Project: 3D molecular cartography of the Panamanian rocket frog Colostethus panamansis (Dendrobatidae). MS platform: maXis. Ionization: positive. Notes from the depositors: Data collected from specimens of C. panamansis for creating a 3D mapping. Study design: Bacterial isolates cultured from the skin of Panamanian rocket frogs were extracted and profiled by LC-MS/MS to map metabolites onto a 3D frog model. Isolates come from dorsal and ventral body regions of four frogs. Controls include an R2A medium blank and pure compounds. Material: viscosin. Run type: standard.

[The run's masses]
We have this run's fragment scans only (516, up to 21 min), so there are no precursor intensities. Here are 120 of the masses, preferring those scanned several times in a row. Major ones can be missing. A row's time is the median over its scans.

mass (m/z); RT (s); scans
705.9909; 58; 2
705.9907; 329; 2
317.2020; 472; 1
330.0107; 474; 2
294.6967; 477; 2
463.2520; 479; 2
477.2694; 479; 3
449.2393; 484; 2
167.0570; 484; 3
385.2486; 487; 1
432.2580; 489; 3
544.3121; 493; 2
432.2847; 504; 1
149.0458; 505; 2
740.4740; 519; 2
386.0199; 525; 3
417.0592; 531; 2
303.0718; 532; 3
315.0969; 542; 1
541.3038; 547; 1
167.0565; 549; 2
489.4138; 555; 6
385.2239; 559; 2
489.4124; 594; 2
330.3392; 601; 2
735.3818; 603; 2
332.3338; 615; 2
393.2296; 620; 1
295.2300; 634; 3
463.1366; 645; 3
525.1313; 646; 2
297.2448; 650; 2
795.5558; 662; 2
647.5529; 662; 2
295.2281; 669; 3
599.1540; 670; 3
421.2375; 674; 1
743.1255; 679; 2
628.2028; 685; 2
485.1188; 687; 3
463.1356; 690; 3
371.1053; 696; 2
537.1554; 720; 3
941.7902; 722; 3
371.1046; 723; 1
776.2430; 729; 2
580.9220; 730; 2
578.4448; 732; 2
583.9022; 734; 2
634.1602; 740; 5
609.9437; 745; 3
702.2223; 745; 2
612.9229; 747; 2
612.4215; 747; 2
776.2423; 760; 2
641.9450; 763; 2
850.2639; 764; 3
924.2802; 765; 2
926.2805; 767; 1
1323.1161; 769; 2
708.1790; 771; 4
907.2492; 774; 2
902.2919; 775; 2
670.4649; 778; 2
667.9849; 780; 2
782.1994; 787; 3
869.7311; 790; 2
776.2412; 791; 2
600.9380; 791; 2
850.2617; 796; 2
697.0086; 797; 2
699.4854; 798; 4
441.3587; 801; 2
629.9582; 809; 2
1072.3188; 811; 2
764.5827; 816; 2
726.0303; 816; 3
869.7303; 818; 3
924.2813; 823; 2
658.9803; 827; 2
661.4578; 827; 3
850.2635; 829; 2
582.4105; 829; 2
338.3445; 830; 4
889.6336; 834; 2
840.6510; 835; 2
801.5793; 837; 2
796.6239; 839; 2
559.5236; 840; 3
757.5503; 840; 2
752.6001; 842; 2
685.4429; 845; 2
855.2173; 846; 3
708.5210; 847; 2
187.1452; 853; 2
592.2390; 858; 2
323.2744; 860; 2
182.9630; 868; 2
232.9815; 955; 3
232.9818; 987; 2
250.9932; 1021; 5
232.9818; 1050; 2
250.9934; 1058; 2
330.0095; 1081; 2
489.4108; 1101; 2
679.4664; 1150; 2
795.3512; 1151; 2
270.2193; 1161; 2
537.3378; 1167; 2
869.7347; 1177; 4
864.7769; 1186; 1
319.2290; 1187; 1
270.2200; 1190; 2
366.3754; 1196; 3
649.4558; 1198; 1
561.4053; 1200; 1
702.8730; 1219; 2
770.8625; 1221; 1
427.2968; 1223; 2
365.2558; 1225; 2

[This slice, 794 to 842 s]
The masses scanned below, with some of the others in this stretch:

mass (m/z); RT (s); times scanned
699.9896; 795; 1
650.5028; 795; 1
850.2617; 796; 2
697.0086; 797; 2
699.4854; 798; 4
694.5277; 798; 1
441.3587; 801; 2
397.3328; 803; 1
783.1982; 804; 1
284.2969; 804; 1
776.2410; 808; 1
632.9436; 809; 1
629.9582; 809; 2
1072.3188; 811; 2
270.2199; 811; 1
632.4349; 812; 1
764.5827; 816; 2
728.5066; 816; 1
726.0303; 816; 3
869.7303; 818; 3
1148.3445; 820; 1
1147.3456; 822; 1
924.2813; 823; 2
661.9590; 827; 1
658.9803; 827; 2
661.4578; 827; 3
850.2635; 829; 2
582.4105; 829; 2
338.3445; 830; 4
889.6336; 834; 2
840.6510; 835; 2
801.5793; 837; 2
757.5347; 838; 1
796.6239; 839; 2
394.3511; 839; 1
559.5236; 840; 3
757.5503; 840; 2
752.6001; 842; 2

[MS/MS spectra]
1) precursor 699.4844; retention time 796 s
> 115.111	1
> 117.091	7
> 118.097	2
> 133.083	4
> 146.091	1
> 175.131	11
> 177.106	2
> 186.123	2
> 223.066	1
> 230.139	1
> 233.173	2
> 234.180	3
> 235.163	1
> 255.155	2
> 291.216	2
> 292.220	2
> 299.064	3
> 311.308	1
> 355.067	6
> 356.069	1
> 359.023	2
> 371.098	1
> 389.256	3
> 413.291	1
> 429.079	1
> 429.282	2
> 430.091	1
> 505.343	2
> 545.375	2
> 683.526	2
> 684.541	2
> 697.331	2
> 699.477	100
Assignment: Small ions: 146.091 C5H12N3O2+, 118.097 C4H12N3O+. No confident formula. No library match.

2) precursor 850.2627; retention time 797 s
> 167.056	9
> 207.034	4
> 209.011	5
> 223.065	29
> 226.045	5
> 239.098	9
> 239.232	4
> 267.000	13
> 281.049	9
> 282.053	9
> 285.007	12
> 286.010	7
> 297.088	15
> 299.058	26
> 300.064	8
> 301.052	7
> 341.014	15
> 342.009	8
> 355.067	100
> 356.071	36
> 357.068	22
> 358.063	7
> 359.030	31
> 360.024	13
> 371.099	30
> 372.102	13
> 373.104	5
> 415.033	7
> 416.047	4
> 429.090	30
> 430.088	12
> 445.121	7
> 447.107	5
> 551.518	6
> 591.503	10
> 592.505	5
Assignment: Likely siloxane background ion. Confidence 0.95.

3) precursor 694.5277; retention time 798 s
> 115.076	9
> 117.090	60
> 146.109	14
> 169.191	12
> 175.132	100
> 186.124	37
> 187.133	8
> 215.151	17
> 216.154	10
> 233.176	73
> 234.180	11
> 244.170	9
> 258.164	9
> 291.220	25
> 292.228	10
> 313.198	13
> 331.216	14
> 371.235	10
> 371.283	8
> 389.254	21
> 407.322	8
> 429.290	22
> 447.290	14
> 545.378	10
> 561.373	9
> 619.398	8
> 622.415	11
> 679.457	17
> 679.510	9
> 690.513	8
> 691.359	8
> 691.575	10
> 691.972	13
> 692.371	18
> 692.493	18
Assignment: Ranked ion formulas (unconfirmed): C40H72NO8+ 0.09. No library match.

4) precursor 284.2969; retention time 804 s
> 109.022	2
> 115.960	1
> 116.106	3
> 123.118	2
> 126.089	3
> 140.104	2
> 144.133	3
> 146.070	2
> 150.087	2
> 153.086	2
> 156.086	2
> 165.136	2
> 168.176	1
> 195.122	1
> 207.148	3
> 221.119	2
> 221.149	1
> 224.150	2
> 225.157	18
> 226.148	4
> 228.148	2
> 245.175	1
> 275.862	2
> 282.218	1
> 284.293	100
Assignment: Small ions: 168.176 C11H22N+. No confident formula. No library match.

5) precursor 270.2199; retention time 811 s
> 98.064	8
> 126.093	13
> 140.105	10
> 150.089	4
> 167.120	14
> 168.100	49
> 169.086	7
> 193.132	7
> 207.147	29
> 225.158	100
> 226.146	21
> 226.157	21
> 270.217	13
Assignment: C14H28N3O2+; most likely C14H27N3O2 as [M+H]+. No structure assigned. Confidence 0.86.
Fragment ions:
  270.217 = C14H28N3O2+ (precursor)
  226.157 = C11H20N3O2+ loss of C3H8
  225.158 = C12H21N2O2+ loss of C2H7N
  207.147 = C12H19N2O+
  193.132 = C11H17N2O+
  168.100 = C9H14NO2+ loss of C5H14N2
  167.120 = C9H15N2O+ loss of C5H13NO
  126.093 = C7H12NO+ loss of C7H16N2O

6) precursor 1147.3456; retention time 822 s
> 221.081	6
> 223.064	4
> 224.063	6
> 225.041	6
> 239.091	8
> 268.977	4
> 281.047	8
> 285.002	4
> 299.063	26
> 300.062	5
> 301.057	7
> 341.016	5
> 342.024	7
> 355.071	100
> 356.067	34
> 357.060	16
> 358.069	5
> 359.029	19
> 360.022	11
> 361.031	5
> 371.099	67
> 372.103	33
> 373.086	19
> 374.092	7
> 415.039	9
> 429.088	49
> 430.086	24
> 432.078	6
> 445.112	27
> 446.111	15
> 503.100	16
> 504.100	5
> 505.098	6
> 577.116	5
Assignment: Likely siloxane background ion. Confidence 0.95.

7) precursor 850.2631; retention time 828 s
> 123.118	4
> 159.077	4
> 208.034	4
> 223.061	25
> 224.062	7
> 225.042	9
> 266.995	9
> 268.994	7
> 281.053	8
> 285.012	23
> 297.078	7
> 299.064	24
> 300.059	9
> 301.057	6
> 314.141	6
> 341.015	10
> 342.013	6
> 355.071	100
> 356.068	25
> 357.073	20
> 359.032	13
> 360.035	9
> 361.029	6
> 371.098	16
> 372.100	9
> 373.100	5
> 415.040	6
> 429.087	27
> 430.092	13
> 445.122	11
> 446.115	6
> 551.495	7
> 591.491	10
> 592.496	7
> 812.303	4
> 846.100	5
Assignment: Likely siloxane background ion. Confidence 0.95.

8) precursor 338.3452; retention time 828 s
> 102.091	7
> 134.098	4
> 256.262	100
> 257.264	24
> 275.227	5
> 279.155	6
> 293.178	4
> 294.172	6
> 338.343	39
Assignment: [M+H]+ of C22H43NO; probably N-cyclohexylhexadecanamide, CCCCCCCCCCCCCCCC(=O)NC1CCCCC1 or a near isomer. Confidence 0.70. Likely class: Fatty Acyls. A better scan would help confirm this.
Fragment ions:
  338.343 = C22H44NO+ (precursor)
  256.262 = C16H34NO+ loss of C6H10
  102.091 = C5H12NO+

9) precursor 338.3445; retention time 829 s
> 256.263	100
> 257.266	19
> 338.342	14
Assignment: [M+H]+ of C22H43NO; probably N-cyclohexylhexadecanamide, CCCCCCCCCCCCCCCC(=O)NC1CCCCC1 or a near isomer. Confidence 0.74. Likely class: Fatty Acyls.
Fragment ions:
  338.342 = C22H44NO+ (precursor)
  256.263 = C16H34NO+ loss of C6H10

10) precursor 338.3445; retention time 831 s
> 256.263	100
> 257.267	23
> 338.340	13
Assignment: [M+H]+ of C22H43NO; probably N-cyclohexylhexadecanamide, CCCCCCCCCCCCCCCC(=O)NC1CCCCC1 or a near isomer. Confidence 0.75. Likely class: Fatty Acyls.
Fragment ions:
  338.340 = C22H44NO+ (precursor)
  256.263 = C16H34NO+ loss of C6H10

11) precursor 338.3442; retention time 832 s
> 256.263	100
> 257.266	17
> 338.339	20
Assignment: Ranked ion formulas (unconfirmed): C22H44NO+ 0.34. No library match.

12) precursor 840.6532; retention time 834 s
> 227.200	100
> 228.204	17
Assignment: [M+NH4]+ of C44H86O13; probably CCCCCCCCCCCC(=O)OCCOCCOCCOCCOCCOCCOCCOCCOCCOCCOC(=O)CCCCCCCCCCC or a near isomer. Confidence 0.79.
Fragment ions:
  227.200 = C14H27O2+

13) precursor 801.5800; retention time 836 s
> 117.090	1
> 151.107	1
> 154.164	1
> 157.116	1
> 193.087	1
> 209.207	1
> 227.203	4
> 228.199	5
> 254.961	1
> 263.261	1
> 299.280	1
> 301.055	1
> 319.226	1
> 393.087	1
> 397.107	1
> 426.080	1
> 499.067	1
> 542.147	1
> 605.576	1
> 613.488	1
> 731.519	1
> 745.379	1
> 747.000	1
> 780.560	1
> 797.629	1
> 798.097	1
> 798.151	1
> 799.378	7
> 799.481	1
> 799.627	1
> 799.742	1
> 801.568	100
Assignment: Tentative composition C42H82NaO12+. This ion alone may not settle the call.

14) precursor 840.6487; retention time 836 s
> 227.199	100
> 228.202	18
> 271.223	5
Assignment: [M+NH4]+ of C44H86O13; probably CCCCCCCCCCCC(=O)OCCOCCOCCOCCOCCOCCOCCOCCOCCOCCOC(=O)CCCCCCCCCCC or a near isomer. Confidence 0.79.
Fragment ions:
  227.199 = C14H27O2+

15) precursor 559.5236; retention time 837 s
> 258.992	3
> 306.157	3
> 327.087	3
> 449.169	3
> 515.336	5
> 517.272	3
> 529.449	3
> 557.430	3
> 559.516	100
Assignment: Tentative composition C34H68N2NaO2+. This ion alone may not settle the call.

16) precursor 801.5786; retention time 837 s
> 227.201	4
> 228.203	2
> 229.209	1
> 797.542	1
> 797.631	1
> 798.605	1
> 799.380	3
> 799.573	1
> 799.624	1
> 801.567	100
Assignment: Tentative composition C42H82NaO12+. This ion alone may not settle the call.

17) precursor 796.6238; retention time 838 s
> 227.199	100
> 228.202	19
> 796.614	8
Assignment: Tentatively CCCCCCCCCCCC(=O)OCCOCCOCCOCCOCCOCCOCCOCCOCCOC(=O)CCCCCCCCCCC or a related isomer (C42H82O12, [M+NH4]+). Confidence 0.56.
Fragment ions:
  796.614 = C42H86NO12+ (precursor)
  227.199 = C14H27O2+

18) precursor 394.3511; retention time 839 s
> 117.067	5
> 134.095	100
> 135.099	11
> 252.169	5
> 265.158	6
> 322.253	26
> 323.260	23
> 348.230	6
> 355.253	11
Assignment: [M+H]+ of C28H43N; best candidate, uncertain: DODPA, CC(C)(C)CC(C)(C)c1ccc(Nc2ccc(C(C)(C)CC(C)(C)C)cc2)cc1. Confidence 0.69. Likely class: Benzene and substituted derivatives.
Fragment ions:
  322.253 = C23H32N+ loss of C5H12
  134.095 = C9H12N+
Ranked candidates for C28H43N [M+H]+:
  DODPA, CC(C)(C)CC(C)(C)c1ccc(Nc2ccc(C(C)(C)CC(C)(C)C)cc2)cc1, p=0.69
  CCCCCC(C)(C)c1ccc(Nc2ccc(C(C)(C)CCCCC)cc2)cc1, p=0.12
  CCC(C)(C)C(C)(C)c1ccc(Nc2ccc(C(C)(C)C(C)(C)CC)cc2)cc1, p=0.04
  other, p=0.15

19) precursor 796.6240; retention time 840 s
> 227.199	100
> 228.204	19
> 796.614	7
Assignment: Tentatively CCCCCCCCCCCC(=O)OCCOCCOCCOCCOCCOCCOCCOCCOCCOC(=O)CCCCCCCCCCC or a related isomer (C42H82O12, [M+NH4]+). A better scan would help confirm this. Confidence 0.52.
Fragment ions:
  796.614 = C42H86NO12+ (precursor)
  227.199 = C14H27O2+

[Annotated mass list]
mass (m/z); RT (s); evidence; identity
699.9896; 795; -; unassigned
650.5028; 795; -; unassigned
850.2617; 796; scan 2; probably a siloxane background ion
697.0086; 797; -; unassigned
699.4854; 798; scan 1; unassigned
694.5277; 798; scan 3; unassigned
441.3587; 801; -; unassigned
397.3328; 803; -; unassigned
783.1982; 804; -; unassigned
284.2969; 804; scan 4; unassigned
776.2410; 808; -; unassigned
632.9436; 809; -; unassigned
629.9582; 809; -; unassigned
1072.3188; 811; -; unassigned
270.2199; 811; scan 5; probably C14H27N3O2 [M+H]+
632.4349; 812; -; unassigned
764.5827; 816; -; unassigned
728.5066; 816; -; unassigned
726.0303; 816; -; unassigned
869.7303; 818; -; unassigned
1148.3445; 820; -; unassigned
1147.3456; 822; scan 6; probably a siloxane background ion
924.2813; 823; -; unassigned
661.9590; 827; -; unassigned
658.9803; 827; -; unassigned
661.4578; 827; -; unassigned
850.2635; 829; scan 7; probably a siloxane background ion
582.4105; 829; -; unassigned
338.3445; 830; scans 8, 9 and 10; likely N-cyclohexylhexadecanamide or an isomer, C22H43NO [M+H]+, usually a lab contaminant
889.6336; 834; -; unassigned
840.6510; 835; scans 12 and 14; likely CCCCCCCCCCCC(=O)OCCOCCOCCOCCOCCOCCOCCOCCOCCOCCOC(=O)CCCCCCCCCCC or an isomer, C44H86O13 [M+NH4]+, usually a lab contaminant
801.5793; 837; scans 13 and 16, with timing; probably [M+Na]+ of the molecule that gives 796.6239 (C42H82O12), usually a lab contaminant
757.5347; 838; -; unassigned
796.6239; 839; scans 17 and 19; tentatively CCCCCCCCCCCC(=O)OCCOCCOCCOCCOCCOCCOCCOCCOCCOC(=O)CCCCCCCCCCC or an isomer, C42H82O12 [M+NH4]+, usually a lab contaminant
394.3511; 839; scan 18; tentatively DODPA, C28H43N [M+H]+, usually a lab contaminant
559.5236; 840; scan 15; tentatively C34H68N2NaO2+
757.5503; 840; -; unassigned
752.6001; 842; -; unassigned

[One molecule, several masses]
- At 839 s, 2 masses probably come from one molecule, tentatively CCCCCCCCCCCC(=O)OCCOCCOCCOCCOCCOCCOCCOCCOCCOC(=O)CCCCCCCCCCC or an isomer (C42H82O12), usually a lab contaminant: 796.6239 [M+NH4]+ and 801.5793 [M+Na]+.